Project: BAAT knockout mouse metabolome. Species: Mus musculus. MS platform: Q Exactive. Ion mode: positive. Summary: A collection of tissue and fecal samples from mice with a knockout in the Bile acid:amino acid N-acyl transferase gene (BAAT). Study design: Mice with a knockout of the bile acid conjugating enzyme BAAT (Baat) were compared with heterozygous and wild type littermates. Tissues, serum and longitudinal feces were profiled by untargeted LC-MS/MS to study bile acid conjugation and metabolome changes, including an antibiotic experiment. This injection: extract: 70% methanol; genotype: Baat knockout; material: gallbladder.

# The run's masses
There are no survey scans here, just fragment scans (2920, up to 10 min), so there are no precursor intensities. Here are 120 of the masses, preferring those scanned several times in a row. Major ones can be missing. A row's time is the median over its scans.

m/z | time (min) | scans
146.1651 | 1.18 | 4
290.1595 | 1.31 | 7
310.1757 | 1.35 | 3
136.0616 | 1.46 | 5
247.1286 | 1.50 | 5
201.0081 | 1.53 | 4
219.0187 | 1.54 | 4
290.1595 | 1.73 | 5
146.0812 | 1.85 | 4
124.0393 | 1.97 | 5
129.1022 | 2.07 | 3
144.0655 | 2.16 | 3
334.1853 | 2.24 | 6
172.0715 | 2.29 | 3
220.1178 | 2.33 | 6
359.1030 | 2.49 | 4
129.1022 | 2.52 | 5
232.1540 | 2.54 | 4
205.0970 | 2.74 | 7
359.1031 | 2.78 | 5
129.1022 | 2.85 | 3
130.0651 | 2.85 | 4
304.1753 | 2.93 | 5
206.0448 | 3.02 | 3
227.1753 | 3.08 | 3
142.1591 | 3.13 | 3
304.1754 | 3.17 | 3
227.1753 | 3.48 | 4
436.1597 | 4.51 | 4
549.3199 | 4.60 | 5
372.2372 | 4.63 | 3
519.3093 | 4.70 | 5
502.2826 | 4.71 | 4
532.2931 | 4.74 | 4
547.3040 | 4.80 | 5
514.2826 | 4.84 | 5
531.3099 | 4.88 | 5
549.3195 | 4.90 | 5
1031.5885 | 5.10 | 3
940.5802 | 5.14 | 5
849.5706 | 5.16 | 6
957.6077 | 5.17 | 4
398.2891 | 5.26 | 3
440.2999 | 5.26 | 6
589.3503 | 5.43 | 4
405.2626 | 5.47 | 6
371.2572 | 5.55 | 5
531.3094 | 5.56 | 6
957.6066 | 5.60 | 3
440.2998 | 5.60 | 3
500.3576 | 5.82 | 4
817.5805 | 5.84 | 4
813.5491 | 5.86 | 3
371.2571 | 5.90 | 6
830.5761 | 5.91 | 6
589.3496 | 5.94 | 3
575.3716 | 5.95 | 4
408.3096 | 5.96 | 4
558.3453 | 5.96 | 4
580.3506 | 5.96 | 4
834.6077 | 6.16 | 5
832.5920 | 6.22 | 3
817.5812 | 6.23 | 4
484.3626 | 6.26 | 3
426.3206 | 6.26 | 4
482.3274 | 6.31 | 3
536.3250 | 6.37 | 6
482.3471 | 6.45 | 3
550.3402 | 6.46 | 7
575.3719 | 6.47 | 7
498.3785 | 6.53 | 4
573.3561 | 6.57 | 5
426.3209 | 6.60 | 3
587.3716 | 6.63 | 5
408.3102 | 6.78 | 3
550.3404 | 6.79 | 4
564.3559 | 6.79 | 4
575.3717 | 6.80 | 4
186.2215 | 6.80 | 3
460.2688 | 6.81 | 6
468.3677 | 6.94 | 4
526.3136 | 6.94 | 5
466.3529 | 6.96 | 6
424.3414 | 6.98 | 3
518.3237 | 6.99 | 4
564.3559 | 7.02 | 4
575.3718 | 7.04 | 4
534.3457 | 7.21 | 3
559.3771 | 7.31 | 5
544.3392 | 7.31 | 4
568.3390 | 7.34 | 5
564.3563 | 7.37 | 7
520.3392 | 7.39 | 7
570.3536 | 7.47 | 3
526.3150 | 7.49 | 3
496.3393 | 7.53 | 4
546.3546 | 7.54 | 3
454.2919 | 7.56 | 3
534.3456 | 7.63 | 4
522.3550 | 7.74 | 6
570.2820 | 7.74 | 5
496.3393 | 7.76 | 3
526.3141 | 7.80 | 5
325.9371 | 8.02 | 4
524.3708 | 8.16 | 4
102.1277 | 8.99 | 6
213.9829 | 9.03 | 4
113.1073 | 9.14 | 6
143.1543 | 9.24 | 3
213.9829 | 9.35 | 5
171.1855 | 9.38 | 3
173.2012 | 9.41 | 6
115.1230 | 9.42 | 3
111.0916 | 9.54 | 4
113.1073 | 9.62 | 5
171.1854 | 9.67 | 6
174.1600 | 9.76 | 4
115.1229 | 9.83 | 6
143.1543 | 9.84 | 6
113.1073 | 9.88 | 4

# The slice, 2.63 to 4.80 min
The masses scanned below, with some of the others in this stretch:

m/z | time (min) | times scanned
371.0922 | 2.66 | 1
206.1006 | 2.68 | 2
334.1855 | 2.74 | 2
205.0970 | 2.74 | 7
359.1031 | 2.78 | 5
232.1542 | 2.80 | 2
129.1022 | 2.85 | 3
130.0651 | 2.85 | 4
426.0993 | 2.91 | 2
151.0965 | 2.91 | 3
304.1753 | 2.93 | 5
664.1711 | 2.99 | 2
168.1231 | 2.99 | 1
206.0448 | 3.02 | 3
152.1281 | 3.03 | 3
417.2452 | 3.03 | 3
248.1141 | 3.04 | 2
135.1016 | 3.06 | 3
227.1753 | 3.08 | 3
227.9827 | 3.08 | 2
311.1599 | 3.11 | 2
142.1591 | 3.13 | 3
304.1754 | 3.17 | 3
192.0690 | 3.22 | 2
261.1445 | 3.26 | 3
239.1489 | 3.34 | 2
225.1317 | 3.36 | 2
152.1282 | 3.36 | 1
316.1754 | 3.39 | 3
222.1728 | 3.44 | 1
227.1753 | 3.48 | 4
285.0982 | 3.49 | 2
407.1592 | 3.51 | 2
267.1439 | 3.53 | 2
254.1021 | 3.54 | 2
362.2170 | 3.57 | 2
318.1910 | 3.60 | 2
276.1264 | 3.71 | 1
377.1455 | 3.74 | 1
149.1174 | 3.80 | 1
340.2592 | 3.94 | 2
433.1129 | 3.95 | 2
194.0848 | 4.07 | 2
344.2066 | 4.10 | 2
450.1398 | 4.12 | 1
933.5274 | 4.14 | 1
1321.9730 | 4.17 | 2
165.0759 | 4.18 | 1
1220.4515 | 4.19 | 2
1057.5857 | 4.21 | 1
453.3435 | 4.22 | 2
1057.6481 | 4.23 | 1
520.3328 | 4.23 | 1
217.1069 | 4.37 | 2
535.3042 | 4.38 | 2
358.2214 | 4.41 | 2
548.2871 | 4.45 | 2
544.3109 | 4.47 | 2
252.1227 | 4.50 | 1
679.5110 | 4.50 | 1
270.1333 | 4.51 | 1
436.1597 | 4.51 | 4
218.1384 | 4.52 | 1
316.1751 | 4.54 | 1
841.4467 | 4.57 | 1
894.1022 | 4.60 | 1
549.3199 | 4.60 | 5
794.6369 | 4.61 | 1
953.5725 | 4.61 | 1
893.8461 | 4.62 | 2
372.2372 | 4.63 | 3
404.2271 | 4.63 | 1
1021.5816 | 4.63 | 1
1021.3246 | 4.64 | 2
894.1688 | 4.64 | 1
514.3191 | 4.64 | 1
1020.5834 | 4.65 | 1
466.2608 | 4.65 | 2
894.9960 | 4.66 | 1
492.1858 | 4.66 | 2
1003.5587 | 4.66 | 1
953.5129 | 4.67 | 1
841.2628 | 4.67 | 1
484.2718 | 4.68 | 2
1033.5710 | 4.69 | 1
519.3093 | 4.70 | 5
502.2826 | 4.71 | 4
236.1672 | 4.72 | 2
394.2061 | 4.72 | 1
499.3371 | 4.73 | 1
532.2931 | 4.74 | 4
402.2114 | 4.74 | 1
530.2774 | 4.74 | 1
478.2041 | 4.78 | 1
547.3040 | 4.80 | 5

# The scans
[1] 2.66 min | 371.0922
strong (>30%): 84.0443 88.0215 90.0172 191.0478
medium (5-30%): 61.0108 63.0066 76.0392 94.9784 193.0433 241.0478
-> Small ions: 84.0443 C4H6NO+, 76.0392 C2H6NO2+. Commonly read as 84.0443 (glutamate or glutamine fragment), though other structures fit. Formula: undetermined. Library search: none.

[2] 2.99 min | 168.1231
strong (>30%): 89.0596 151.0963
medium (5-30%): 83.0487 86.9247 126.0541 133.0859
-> [M+NH4]+ of C6H14O4, probably Triethylene glycol, OCCOCCOCCO. Class: Organooxygen compounds.
Candidates for C6H14O4 [M+NH4]+, with the chance of each:
- Triethylene glycol, OCCOCCOCCO (0.81)
- other (0.19)
Peaks:
- 151.0963 C6H15O4+ (loss of NH3)
- 133.0859 C6H13O3+ (loss of H2O + NH3)
- 89.0596 C4H9O2+ (piece *CCOCCO)
- 83.0487 C5H7O+

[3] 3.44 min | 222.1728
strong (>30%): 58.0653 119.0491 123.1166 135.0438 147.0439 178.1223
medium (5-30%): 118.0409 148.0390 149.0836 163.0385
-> Small ions: 58.0653 C3H8N+. Formula: undetermined. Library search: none.

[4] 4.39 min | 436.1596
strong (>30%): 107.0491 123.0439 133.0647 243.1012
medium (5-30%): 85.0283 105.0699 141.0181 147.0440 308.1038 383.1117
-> Ion C21H26NO9+, likely [M+NH4]+ of C21H22O9; structure open. Class: Isoflavonoids.
Candidates for C21H22O9 [M+NH4]+, with the chance of each:
- Equol 7-O-glucuronide, O=C(O)C1OC(Oc2ccc3c(c2)OCC(c2ccc(O)cc2)C3)C(O)C(O)C1O (0.27)
- Equol 4'-O-glucuronide, O=C(O)C1OC(Oc2ccc(C3COc4cc(O)ccc4C3)cc2)C(O)C(O)C1O (0.09)
- other (0.64)
Peaks:
- 383.1117 C21H19O7+ (loss of 2 H2O + NH3)
- 308.1038 C19H16O4+•
- 243.1012 C15H15O3+
- 147.0440 C9H7O2+
- 141.0181 C6H5O4+
- 133.0647 C9H9O+
- 123.0439 C7H7O2+
- 107.0491 C7H7O+
- 105.0699 C8H9+
- 85.0283 C4H5O2+

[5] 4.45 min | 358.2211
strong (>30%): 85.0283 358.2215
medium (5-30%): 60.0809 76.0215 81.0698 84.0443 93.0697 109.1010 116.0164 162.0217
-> CAR 11:2;O2, C18H31NO6, [M+H]+; acylcarnitine by its class-specific fragments.
Peaks:
- 358.2215 C18H32NO6+ (precursor)
- 109.1010 C8H13+
- 93.0697 C7H9+
- 85.0283 C4H5O2+
- 84.0443 C4H6NO+
- 81.0698 C6H9+
- 60.0809 C3H10N+

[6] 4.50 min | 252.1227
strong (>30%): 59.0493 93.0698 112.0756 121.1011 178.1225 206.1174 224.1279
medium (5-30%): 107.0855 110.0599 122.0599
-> Composition C13H18NO4+; not identified further.
Peaks:
- 224.1279 C12H18NO3+ (loss of CO)
- 206.1174 C12H16NO2+ (loss of CH2O2)
- 178.1225 C11H16NO+ (loss of C2H2O3)
- 122.0599 C7H8NO+
- 121.1011 C9H13+
- 112.0756 C6H10NO+
- 110.0599 C6H8NO+
- 107.0855 C8H11+
- 93.0698 C7H9+
- 59.0493 C3H7O+

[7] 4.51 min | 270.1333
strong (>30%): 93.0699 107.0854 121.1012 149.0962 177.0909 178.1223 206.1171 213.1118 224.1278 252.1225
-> Ion C13H20NO5+, likely [M+H]+ of C13H19NO5; structure open.
Peaks:
- 252.1225 C13H18NO4+ (loss of H2O)
- 224.1278 C12H18NO3+ (loss of CH2O2)
- 213.1118 C11H17O4+ (loss of C2H3NO)
- 206.1171 C12H16NO2+ (loss of CH2O2 + H2O)
- 178.1223 C11H16NO+ (loss of C2H4O4)
- 177.0909 C11H13O2+ (loss of C2H7NO3)
- 149.0962 C10H13O+
- 121.1012 C9H13+
- 107.0854 C8H11+
- 93.0699 C7H9+

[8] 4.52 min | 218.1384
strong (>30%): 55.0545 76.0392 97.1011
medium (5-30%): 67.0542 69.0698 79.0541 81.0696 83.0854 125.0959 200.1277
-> Composition C10H20NO4+; not identified further. Class: Carboxylic acids and derivatives.
Peaks:
- 200.1277 C10H18NO3+ (loss of H2O)
- 125.0959 C8H13O+ (loss of C2H7NO3)
- 97.1011 C7H13+
- 83.0854 C6H11+
- 81.0696 C6H9+
- 79.0541 C6H7+
- 76.0392 C2H6NO2+
- 69.0698 C5H9+
- 67.0542 C5H7+
- 55.0545 C4H7+

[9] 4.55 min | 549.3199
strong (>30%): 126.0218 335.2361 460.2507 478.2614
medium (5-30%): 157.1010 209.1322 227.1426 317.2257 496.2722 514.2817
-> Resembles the [M+NH4]+ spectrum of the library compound (CC(CCC(=O)O)C1CCC2C3C(O)CC4CC(NCCS(=O)(=O)O)CCC4(C)C3CC(O)C12C, m/z 533.3255); the precursor differs by +O. Ion C26H49N2O8S+, neutral C26H45NO8S. The scaffold is a hypothesis.
Peaks:
- 514.2817 C26H44NO7S+ (loss of H2O + NH3)
- 496.2722 C26H42NO6S+ (loss of 2 H2O + NH3)
- 478.2614 C26H40NO5S+
- 460.2507 C26H38NO4S+
- 227.1426 C16H19O+
- 157.1010 C12H13+
- 126.0218 C2H8NO3S+

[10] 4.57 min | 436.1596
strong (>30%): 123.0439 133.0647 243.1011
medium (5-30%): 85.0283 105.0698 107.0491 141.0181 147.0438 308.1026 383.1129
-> Ion C21H26NO9+, likely [M+NH4]+ of C21H22O9; structure open. Class: Isoflavonoids.
Candidates for C21H22O9 [M+NH4]+, with the chance of each:
- Equol 7-O-glucuronide, O=C(O)C1OC(Oc2ccc3c(c2)OCC(c2ccc(O)cc2)C3)C(O)C(O)C1O (0.27)
- Equol 4'-O-glucuronide, O=C(O)C1OC(Oc2ccc(C3COc4cc(O)ccc4C3)cc2)C(O)C(O)C1O (0.09)
- other (0.64)
Peaks:
- 383.1129 C21H19O7+ (loss of 2 H2O + NH3)
- 308.1026 C19H16O4+•
- 243.1011 C15H15O3+
- 147.0438 C9H7O2+
- 141.0181 C6H5O4+
- 133.0647 C9H9O+
- 123.0439 C7H7O2+
- 107.0491 C7H7O+
- 105.0698 C8H9+
- 85.0283 C4H5O2+

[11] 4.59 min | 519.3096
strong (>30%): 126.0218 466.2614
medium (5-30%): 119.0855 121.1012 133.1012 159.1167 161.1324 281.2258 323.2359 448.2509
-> Ion C25H47N2O7S+, likely [M+NH4]+ of C25H43NO7S; structure open. Class: Steroids and steroid derivatives.
Candidates for C25H43NO7S [M+NH4]+, with the chance of each:
- CC(CC(=O)NCCS(=O)(=O)O)C1CCC2C3C(O)CC4CC(O)CCC4(C)C3CC(O)C12C (0.16)
- CC(CC(=O)NCCS(=O)(=O)O)C1CCC2C3C(O)C(O)C4CC(O)CCC4(C)C3CCC12C (in silico) (0.12)
- CC12CCC(O)CC1CC(O)C1C2CC(O)C2(C)C(CCCC(=O)NCCS(=O)(=O)O)CCC12 (0.04)
- other (0.68)
Peaks:
- 466.2614 C25H40NO5S+ (loss of 2 H2O + NH3)
- 448.2509 C25H38NO4S+
- 281.2258 C21H29+
- 161.1324 C12H17+
- 159.1167 C12H15+
- 133.1012 C10H13+
- 126.0218 C2H8NO3S+
- 121.1012 C9H13+
- 119.0855 C9H11+

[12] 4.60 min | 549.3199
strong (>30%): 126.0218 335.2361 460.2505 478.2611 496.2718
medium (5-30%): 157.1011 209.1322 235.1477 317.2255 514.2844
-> Level 3: related to the [M+NH4]+ ion of a known compound, CC(CCC(=O)O)C1CCC2C3C(O)CC4CC(NCCS(=O)(=O)O)CCC4(C)C3CC(O)C12C, with +O (+15.9949 Da). That gives C26H45NO8S ([M+NH4]+). The formula is firmer than the structure.
Peaks:
- 514.2844 C26H44NO7S+ (loss of H2O + NH3)
- 496.2718 C26H42NO6S+ (loss of 2 H2O + NH3)
- 478.2611 C26H40NO5S+
- 460.2505 C26H38NO4S+
- 157.1011 C12H13+
- 126.0218 C2H8NO3S+

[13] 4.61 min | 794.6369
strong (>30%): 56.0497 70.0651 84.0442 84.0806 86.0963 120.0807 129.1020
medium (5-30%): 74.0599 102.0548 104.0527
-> Small ions: 129.1020 C6H13N2O+, 120.0807 C8H10N+, 102.0548 C4H8NO2+, 86.0963 C5H12N+, 84.0806 C5H10N+, 84.0442 C4H6NO+, 74.0599 C3H8NO+, 70.0651 C4H8N+, 56.0497 C3H6N+. Commonly read as 120.0807 (phenylalanine immonium), 86.0963 (leucine or isoleucine immonium), 84.0806 (lysine or pipecolate immonium), though other structures fit. Formula: undetermined. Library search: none.

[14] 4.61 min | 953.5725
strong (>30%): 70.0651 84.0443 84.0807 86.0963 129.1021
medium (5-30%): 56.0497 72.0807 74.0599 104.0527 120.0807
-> Small ions: 129.1021 C6H13N2O+, 120.0807 C8H10N+, 86.0963 C5H12N+, 84.0807 C5H10N+, 84.0443 C4H6NO+, 74.0599 C3H8NO+, 72.0807 C4H10N+, 70.0651 C4H8N+, 56.0497 C3H6N+. Commonly read as 120.0807 (phenylalanine immonium), 86.0963 (leucine or isoleucine immonium), 84.0807 (lysine or pipecolate immonium), though other structures fit. Formula: undetermined. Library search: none.

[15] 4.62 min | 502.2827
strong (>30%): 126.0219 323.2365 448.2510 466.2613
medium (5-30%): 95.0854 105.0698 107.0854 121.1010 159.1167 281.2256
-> Appears at about the same time as scan 11, and together they fit one molecule, C25H43NO7S, as [M+NH4]+ there and [M+H]+ here. The ion is then C25H44NO7S+.
Peaks:
- 466.2613 C25H40NO5S+ (loss of 2 H2O)
- 323.2365 C23H31O+
- 159.1167 C12H15+
- 126.0219 C2H8NO3S+
- 121.1010 C9H13+
- 107.0854 C8H11+
- 105.0698 C8H9+
- 95.0854 C7H11+

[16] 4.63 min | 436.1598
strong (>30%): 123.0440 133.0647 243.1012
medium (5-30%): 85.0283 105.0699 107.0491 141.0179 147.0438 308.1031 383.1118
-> Composition C21H26NO9+; not identified further.
Peaks:
- 383.1118 C21H19O7+ (loss of 2 H2O + NH3)
- 308.1031 C19H16O4+•
- 243.1012 C15H15O3+
- 147.0438 C9H7O2+
- 141.0179 C6H5O4+
- 133.0647 C9H9O+
- 123.0440 C7H7O2+
- 107.0491 C7H7O+
- 105.0699 C8H9+
- 85.0283 C4H5O2+

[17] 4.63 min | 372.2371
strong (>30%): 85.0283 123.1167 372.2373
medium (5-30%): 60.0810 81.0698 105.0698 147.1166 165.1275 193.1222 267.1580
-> acylcarnitine; CAR 12:2;O2; C19H33NO6; [M+H]+.
Peaks:
- 372.2373 C19H34NO6+ (precursor)
- 267.1580 C15H23O4+
- 193.1222 C12H17O2+
- 165.1275 C11H17O+
- 147.1166 C11H15+
- 123.1167 C9H15+
- 105.0698 C8H9+
- 85.0283 C4H5O2+
- 81.0698 C6H9+
- 60.0810 C3H10N+

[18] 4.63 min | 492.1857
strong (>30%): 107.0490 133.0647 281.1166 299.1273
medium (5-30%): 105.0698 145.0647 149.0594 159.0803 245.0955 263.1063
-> [M+NH4]+ of C24H26O10; a weak lead is Enterolactone 3''-glucuronide, O=C1OCC(Cc2cccc(OC3OC(C(=O)O)C(O)C(O)C3O)c2)C1Cc1cccc(O)c1 or something close to it. Class: Lignan glycosides.
Candidates for C24H26O10 [M+NH4]+, with the chance of each:
- Enterolactone 3''-glucuronide, O=C1OCC(Cc2cccc(OC3OC(C(=O)O)C(O)C(O)C3O)c2)C1Cc1cccc(O)c1 (0.26)
- Enterolactone 3'-glucuronide, O=C1OCC(Cc2cccc(O)c2)C1Cc1cccc(OC2OC(C(=O)O)C(O)C(O)C2O)c1 (0.24)
- other (0.50)
Peaks:
- 299.1273 C18H19O4+
- 281.1166 C18H17O3+
- 263.1063 C18H15O2+
- 245.0955 C18H13O+
- 159.0803 C11H11O+
- 149.0594 C9H9O2+
- 145.0647 C10H9O+
- 133.0647 C9H9O+
- 107.0490 C7H7O+
- 105.0698 C8H9+

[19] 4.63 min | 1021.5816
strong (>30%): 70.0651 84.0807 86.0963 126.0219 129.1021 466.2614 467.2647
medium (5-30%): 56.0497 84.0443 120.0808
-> Small ions: 129.1021 C6H13N2O+, 120.0808 C8H10N+, 86.0963 C5H12N+, 84.0807 C5H10N+, 84.0443 C4H6NO+, 70.0651 C4H8N+, 56.0497 C3H6N+. Commonly read as 120.0808 (phenylalanine immonium), 86.0963 (leucine or isoleucine immonium), 84.0807 (lysine or pipecolate immonium), though other structures fit. Formula: undetermined. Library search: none.

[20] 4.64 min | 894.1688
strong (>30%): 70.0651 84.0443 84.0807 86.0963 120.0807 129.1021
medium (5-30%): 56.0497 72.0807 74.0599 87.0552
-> Small ions: 129.1021 C6H13N2O+, 120.0807 C8H10N+, 87.0552 C3H7N2O+, 86.0963 C5H12N+, 84.0807 C5H10N+, 84.0443 C4H6NO+, 74.0599 C3H8NO+, 72.0807 C4H10N+, 70.0651 C4H8N+, 56.0497 C3H6N+. Commonly read as 120.0807 (phenylalanine immonium), 86.0963 (leucine or isoleucine immonium), 84.0807 (lysine or pipecolate immonium), though other structures fit. Formula: undetermined. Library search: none.

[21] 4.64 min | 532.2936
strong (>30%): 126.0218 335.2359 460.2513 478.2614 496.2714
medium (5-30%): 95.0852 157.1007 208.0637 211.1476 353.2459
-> Composition C26H46NO8S+; not identified further. Class: Steroids and steroid derivatives.
Peaks:
- 496.2714 C26H42NO6S+ (loss of 2 H2O)
- 478.2614 C26H40NO5S+ (loss of 3 H2O)
- 460.2513 C26H38NO4S+
- 353.2459 C24H33O2+
- 335.2359 C24H31O+
- 211.1476 C16H19+
- 208.0637 C7H14NO4S+
- 157.1007 C12H13+
- 126.0218 C2H8NO3S+
- 95.0852 C7H11+

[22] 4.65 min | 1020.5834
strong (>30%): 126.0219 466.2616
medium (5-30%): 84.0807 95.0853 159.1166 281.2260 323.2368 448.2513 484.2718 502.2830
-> Elutes with scan 11, and together they fit one molecule, C25H43NO7S, as [M+NH4]+ there and [2M+NH4]+ here. So this ion is probably C50H90N3O14S2+.
Peaks:
- 466.2616 C25H40NO5S+
- 281.2260 C21H29+
- 159.1166 C12H15+
- 126.0219 C2H8NO3S+
- 95.0853 C7H11+
- 84.0807 C5H10N+

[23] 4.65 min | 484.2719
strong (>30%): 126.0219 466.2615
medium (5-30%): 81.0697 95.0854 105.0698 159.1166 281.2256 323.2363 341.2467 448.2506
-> Comes out with scan 11, and the two masses fit one molecule, C25H43NO7S, as [M+NH4]+ there and [M+H-H2O]+ here. The ion is then C25H42NO6S+.
Peaks:
- 466.2615 C25H40NO5S+ (loss of H2O)
- 448.2506 C25H38NO4S+ (loss of 2 H2O)
- 341.2467 C23H33O2+
- 323.2363 C23H31O+
- 159.1166 C12H15+
- 126.0219 C2H8NO3S+
- 105.0698 C8H9+
- 95.0854 C7H11+
- 81.0697 C6H9+

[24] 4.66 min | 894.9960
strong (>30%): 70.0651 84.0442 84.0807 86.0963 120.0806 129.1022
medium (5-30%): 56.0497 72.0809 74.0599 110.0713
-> Small ions: 129.1022 C6H13N2O+, 120.0806 C8H10N+, 110.0713 C5H8N3+, 86.0963 C5H12N+, 84.0807 C5H10N+, 84.0442 C4H6NO+, 74.0599 C3H8NO+, 72.0809 C4H10N+, 70.0651 C4H8N+, 56.0497 C3H6N+. Commonly read as 120.0806 (phenylalanine immonium), 110.0713 (histidine immonium), 86.0963 (leucine or isoleucine immonium), though other structures fit. Formula: undetermined. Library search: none.

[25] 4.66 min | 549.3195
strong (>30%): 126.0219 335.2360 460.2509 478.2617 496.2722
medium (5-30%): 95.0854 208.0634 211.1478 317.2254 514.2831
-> Level 3: related to the [M+NH4]+ ion of a known compound, CC(CCC(=O)O)C1CCC2C3C(O)CC4CC(NCCS(=O)(=O)O)CCC4(C)C3CC(O)C12C, with +O (+15.9949 Da). Likely C26H45NO8S, observed as [M+NH4]+. Most simply an extra oxygen (hydroxylated or oxidized form), position undetermined. The link is tentative.
Peaks:
- 514.2831 C26H44NO7S+ (loss of H2O + NH3)
- 496.2722 C26H42NO6S+ (loss of 2 H2O + NH3)
- 478.2617 C26H40NO5S+
- 460.2509 C26H38NO4S+
- 211.1478 C16H19+
- 126.0219 C2H8NO3S+
- 95.0854 C7H11+

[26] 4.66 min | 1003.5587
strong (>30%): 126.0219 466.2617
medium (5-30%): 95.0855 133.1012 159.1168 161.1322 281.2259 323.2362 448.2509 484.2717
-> Comes out with scan 11, and together they fit one molecule, C25H43NO7S, as [M+NH4]+ there and [2M+H]+ here. That would make the ion C50H87N2O14S2+.
Candidates for C25H43NO7S [2M+H]+, with the chance of each:
- CC(CC(=O)NCCS(=O)(=O)O)C1CCC2C3C(O)C(O)C4CC(O)CCC4(C)C3CCC12C (in silico) (0.17)
- CC12CCC(O)CC1CC(O)C1C2CC(O)C2(C)C(CCCC(=O)NCCS(=O)(=O)O)CCC12 (0.04)
- other (0.79)
Peaks:
- 466.2617 C25H40NO5S+
- 448.2509 C25H38NO4S+
- 281.2259 C21H29+
- 161.1322 C12H17+
- 159.1168 C12H15+
- 133.1012 C10H13+
- 126.0219 C2H8NO3S+
- 95.0855 C7H11+

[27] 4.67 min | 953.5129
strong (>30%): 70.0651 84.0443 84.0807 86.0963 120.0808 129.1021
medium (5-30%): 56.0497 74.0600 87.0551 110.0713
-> Small ions: 129.1021 C6H13N2O+, 120.0808 C8H10N+, 110.0713 C5H8N3+, 87.0551 C3H7N2O+, 86.0963 C5H12N+, 84.0807 C5H10N+, 84.0443 C4H6NO+, 74.0600 C3H8NO+, 70.0651 C4H8N+, 56.0497 C3H6N+. Commonly read as 120.0808 (phenylalanine immonium), 86.0963 (leucine or isoleucine immonium), 84.0807 (lysine or pipecolate immonium), though other structures fit. Formula: undetermined. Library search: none.

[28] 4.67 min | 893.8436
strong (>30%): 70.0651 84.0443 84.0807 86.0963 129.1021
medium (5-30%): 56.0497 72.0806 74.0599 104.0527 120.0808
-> Small ions: 129.1021 C6H13N2O+, 120.0808 C8H10N+, 86.0963 C5H12N+, 84.0807 C5H10N+, 84.0443 C4H6NO+, 74.0599 C3H8NO+, 72.0806 C4H10N+, 70.0651 C4H8N+, 56.0497 C3H6N+. Commonly read as 120.0808 (phenylalanine immonium), 86.0963 (leucine or isoleucine immonium), 84.0807 (lysine or pipecolate immonium), though other structures fit. Formula: undetermined. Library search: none.

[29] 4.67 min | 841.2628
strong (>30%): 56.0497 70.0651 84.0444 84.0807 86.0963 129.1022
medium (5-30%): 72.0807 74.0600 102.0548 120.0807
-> Small ions: 129.1022 C6H13N2O+, 120.0807 C8H10N+, 102.0548 C4H8NO2+, 86.0963 C5H12N+, 84.0807 C5H10N+, 84.0444 C4H6NO+, 74.0600 C3H8NO+, 72.0807 C4H10N+, 70.0651 C4H8N+, 56.0497 C3H6N+. Commonly read as 120.0807 (phenylalanine immonium), 86.0963 (leucine or isoleucine immonium), 84.0807 (lysine or pipecolate immonium), though other structures fit. Formula: undetermined. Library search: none.

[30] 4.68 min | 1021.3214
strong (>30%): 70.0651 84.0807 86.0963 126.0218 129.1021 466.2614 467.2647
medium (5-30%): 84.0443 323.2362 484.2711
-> Small ions: 129.1021 C6H13N2O+, 86.0963 C5H12N+, 84.0807 C5H10N+, 84.0443 C4H6NO+, 70.0651 C4H8N+. Commonly read as 86.0963 (leucine or isoleucine immonium), 84.0807 (lysine or pipecolate immonium), 84.0443 (glutamate or glutamine fragment), though other structures fit. Formula: undetermined. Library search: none.

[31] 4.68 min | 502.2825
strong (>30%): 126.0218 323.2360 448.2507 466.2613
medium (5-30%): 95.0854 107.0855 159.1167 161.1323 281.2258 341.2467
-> Comes out with scan 11, and the two masses fit one molecule, C25H43NO7S, as [M+NH4]+ there and [M+H]+ here. The ion is then C25H44NO7S+.
Peaks:
- 466.2613 C25H40NO5S+ (loss of 2 H2O)
- 341.2467 C23H33O2+
- 323.2360 C23H31O+
- 161.1323 C12H17+
- 159.1167 C12H15+
- 126.0218 C2H8NO3S+
- 107.0855 C8H11+
- 95.0854 C7H11+

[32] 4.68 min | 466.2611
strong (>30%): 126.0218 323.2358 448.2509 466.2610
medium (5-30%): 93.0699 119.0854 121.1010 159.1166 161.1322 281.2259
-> Appears at about the same time as scan 11, and together they fit one molecule, C25H43NO7S, as [M+NH4]+ there and [M+H-2H2O]+ here. That would make the ion C25H40NO5S+.
Peaks:
- 466.2610 C25H40NO5S+ (precursor)
- 323.2358 C23H31O+
- 161.1322 C12H17+
- 159.1166 C12H15+
- 126.0218 C2H8NO3S+
- 121.1010 C9H13+
- 119.0854 C9H11+
- 93.0699 C7H9+

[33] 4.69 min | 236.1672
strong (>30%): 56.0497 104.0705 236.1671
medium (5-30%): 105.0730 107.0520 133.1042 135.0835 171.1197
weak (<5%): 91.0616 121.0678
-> Tentative formulas, best first: C11H26NO2S+ 0.68. If right, neutral C11H25NO2S, [M+H]+. Assuming C11H26NO2S+: fragment formulas: 171.1197 C10H19S+, 135.0835 C6H15OS+, 133.1042 C7H17S+, 107.0520 C4H11OS+, 104.0705 C4H10NO2+, 56.0497 C3H6N+. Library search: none.

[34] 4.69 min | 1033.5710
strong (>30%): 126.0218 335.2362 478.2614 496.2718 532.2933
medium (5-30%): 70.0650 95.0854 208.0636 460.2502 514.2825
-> Small ions: 95.0854 C7H11+, 70.0650 C4H8N+. Formula: undetermined. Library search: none.

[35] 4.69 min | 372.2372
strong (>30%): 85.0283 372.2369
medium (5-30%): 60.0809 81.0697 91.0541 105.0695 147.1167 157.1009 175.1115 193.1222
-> acylcarnitine; CAR 12:2;O2; C19H33NO6; [M+H]+.
Peaks:
- 372.2369 C19H34NO6+ (precursor)
- 193.1222 C12H17O2+
- 175.1115 C12H15O+
- 157.1009 C12H13+
- 147.1167 C11H15+
- 105.0695 C8H9+
- 91.0541 C7H7+
- 85.0283 C4H5O2+
- 81.0697 C6H9+
- 60.0809 C3H10N+

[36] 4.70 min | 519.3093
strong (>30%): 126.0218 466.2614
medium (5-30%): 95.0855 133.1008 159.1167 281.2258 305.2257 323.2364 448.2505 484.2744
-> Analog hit: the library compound | CC(CCC(=O)O)C1CCC2C3C(O)CC4CC(NCCS(=O)(=O)O)CCC4(C)C3CCC12C | [M+NH4]+ | delta +1.9793 | +O -CH2. Likely C25H43NO7S, observed as [M+NH4]+. The scaffold is a hypothesis.
Peaks:
- 484.2744 C25H42NO6S+ (loss of H2O + NH3)
- 466.2614 C25H40NO5S+ (loss of 2 H2O + NH3)
- 448.2505 C25H38NO4S+
- 159.1167 C12H15+
- 133.1008 C10H13+
- 126.0218 C2H8NO3S+
- 95.0855 C7H11+

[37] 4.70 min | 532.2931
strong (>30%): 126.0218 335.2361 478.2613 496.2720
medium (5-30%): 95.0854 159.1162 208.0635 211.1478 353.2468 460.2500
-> Composition C26H46NO8S+; not identified further. Class: Steroids and steroid derivatives.
Peaks:
- 496.2720 C26H42NO6S+ (loss of 2 H2O)
- 478.2613 C26H40NO5S+ (loss of 3 H2O)
- 460.2500 C26H38NO4S+
- 353.2468 C24H33O2+
- 335.2361 C24H31O+
- 211.1478 C16H19+
- 208.0635 C7H14NO4S+
- 159.1162 C12H15+
- 126.0218 C2H8NO3S+
- 95.0854 C7H11+

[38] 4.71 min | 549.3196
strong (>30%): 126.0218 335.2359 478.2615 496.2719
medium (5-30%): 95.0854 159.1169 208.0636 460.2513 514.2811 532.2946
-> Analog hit: Taurocholic acid | CC(CCC(=O)NCCS(=O)(=O)O)C1CCC2C3C(O)CC4CC(O)CCC4(C)C3CC(O)C12C | [M+NH4]+ | delta +15.9949 | +O. So [M+NH4]+ of C26H45NO8S. Suggests an extra oxygen (hydroxylated or oxidized form). Treat the relationship as a lead only.
Peaks:
- 514.2811 C26H44NO7S+ (loss of H2O + NH3)
- 496.2719 C26H42NO6S+ (loss of 2 H2O + NH3)
- 478.2615 C26H40NO5S+
- 208.0636 C7H14NO4S+
- 159.1169 C12H15+
- 126.0218 C2H8NO3S+
- 95.0854 C7H11+

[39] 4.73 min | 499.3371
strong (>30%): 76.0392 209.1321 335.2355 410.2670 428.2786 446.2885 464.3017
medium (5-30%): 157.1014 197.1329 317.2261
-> Ion C26H47N2O7+, likely [M+NH4]+ of C26H43NO7; structure open. Class: Steroids and steroid derivatives.
Peaks:
- 464.3017 C26H42NO6+ (loss of H2O + NH3)
- 446.2885 C26H40NO5+ (loss of 2 H2O + NH3)
- 428.2786 C26H38NO4+
- 410.2670 C26H36NO3+
- 335.2355 C24H31O+
- 209.1321 C16H17+
- 197.1329 C15H17+
- 157.1014 C12H13+
- 76.0392 C2H6NO2+

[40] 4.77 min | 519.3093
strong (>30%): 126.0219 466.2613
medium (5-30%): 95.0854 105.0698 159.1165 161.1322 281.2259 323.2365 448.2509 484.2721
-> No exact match. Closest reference: a known compound, CC(CCC(=O)O)C1CCC2C3C(O)CC4CC(NCCS(=O)(=O)O)CCC4(C)C3CCC12C ([M+NH4]+ 517.3306), shifted by +1.9793 (+O -CH2). Ion C25H47N2O7S+, neutral C25H43NO7S. Treat the relationship as a lead only.
Peaks:
- 484.2721 C25H42NO6S+ (loss of H2O + NH3)
- 466.2613 C25H40NO5S+ (loss of 2 H2O + NH3)
- 448.2509 C25H38NO4S+
- 161.1322 C12H17+
- 159.1165 C12H15+
- 126.0219 C2H8NO3S+
- 105.0698 C8H9+
- 95.0854 C7H11+

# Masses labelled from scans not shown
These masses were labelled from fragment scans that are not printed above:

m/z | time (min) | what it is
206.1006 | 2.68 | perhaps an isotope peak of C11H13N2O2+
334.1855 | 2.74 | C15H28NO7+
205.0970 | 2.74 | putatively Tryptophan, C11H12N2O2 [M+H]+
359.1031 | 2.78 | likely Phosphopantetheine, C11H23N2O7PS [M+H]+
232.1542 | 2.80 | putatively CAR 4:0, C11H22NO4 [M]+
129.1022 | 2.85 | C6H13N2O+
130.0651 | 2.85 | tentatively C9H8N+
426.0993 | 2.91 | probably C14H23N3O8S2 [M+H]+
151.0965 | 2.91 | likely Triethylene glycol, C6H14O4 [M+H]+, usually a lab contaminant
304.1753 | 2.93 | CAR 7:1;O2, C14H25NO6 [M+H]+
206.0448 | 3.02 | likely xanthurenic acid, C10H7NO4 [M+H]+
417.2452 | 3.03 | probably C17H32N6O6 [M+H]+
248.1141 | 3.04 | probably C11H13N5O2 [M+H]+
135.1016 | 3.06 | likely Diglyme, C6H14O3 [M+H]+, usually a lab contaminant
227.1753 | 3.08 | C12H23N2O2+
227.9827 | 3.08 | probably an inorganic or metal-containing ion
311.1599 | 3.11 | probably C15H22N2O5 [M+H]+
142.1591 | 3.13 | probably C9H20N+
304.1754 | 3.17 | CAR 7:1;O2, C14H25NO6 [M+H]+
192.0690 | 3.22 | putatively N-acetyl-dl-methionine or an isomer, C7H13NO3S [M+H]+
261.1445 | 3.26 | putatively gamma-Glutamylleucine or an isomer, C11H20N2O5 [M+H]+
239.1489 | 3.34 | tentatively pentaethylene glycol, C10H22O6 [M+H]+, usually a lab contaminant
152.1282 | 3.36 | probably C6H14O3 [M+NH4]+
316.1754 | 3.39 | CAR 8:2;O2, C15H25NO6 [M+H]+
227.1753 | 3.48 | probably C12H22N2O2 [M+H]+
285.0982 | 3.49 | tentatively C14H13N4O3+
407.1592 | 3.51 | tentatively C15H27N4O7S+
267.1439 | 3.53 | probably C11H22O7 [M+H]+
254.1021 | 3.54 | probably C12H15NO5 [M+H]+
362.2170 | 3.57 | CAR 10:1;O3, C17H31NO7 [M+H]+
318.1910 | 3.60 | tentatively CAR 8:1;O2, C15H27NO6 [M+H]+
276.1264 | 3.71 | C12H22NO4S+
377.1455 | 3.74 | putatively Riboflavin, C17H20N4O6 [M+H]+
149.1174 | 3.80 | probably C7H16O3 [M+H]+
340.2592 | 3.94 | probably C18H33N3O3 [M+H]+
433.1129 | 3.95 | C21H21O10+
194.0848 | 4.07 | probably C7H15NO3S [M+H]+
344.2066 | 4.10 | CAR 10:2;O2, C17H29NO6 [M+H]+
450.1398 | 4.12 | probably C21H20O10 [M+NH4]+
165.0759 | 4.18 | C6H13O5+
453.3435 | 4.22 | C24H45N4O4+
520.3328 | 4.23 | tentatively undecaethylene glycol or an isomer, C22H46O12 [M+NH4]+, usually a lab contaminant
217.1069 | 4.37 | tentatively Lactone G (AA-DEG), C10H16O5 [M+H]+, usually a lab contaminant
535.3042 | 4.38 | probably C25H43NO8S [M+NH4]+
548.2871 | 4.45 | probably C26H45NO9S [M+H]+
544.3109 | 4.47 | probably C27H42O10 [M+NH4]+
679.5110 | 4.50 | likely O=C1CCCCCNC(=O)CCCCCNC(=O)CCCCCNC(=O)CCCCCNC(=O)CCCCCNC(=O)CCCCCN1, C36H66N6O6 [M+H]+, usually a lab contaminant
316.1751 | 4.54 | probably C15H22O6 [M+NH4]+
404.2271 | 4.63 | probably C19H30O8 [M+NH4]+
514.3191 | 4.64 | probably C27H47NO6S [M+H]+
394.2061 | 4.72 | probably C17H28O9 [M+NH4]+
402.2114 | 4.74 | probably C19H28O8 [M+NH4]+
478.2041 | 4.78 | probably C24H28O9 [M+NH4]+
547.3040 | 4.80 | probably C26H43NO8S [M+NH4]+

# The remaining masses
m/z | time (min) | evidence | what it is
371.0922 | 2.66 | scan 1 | unassigned
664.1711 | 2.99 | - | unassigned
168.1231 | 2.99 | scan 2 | likely Triethylene glycol, C6H14O4 [M+NH4]+, usually a lab contaminant
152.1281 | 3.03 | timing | probably [M+NH4]+ of the molecule that gives 135.1016 (likely Diglyme), usually a lab contaminant
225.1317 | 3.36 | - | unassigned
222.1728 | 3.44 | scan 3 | unassigned
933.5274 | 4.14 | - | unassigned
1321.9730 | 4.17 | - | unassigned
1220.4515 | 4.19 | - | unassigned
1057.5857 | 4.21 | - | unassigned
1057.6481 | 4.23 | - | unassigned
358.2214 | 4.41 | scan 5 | CAR 11:2;O2, C18H31NO6 [M+H]+
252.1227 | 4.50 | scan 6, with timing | probably [M+H-H2O]+ of the molecule that gives 270.1333 (C13H19NO5)
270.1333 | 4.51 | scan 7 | probably C13H19NO5 [M+H]+
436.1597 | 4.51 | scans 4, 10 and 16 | probably C21H22O9 [M+NH4]+
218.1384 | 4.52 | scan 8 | C10H20NO4+
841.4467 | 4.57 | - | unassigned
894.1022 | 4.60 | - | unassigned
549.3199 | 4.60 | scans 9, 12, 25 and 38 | probably C26H45NO8S [M+NH4]+
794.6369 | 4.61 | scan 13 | unassigned
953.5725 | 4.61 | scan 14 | unassigned
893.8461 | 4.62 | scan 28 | unassigned
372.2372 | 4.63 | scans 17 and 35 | CAR 12:2;O2, C19H33NO6 [M+H]+
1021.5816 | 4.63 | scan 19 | unassigned
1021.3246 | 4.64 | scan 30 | unassigned
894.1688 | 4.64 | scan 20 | unassigned
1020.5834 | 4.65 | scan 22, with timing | probably [2M+NH4]+ of the molecule that gives 502.2826 (C25H43NO7S)
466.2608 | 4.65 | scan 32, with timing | probably [M+H-2H2O]+ of the molecule that gives 502.2826 (C25H43NO7S)
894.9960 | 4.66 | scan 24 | unassigned
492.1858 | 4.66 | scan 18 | tentatively Enterolactone 3''-glucuronide or an isomer, C24H26O10 [M+NH4]+
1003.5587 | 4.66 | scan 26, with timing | probably [2M+H]+ of the molecule that gives 502.2826 (C25H43NO7S)
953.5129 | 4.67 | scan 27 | unassigned
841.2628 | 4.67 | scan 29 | unassigned
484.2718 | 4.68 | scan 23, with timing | probably [M+H-H2O]+ of the molecule that gives 502.2826 (C25H43NO7S)
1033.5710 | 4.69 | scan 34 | unassigned
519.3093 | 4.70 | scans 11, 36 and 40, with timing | probably [M+NH4]+ of the molecule that gives 502.2826 (C25H43NO7S)
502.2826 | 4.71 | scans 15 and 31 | probably C25H43NO7S [M+H]+
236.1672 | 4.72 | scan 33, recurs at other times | unassigned (perhaps background, or a peak's tail)
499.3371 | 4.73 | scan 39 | probably C26H43NO7 [M+NH4]+
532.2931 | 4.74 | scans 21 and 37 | C26H46NO8S+
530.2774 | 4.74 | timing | probably [M+H]+ of the molecule that gives 547.3040 (C26H43NO8S)

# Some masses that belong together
- At 3.06 min, 2 masses probably come from one molecule, likely Diglyme (C6H14O3), usually a lab contaminant: 135.1016 [M+H]+ and 152.1281 [M+NH4]+.
- At 4.51 min, 2 masses probably come from one molecule, C13H19NO5: 270.1333 [M+H]+ and 252.1227 [M+H-H2O]+.
- At 4.71 min, 6 masses probably come from one molecule, C25H43NO7S: 502.2826 [M+H]+, 519.3093 [M+NH4]+, 484.2718 [M+H-H2O]+, 466.2608 [M+H-2H2O]+, 1003.5587 [2M+H]+ and 1020.5834 [2M+NH4]+.
- At 4.80 min, 2 masses probably come from one molecule, C26H43NO8S: 547.3040 [M+NH4]+ and 530.2774 [M+H]+.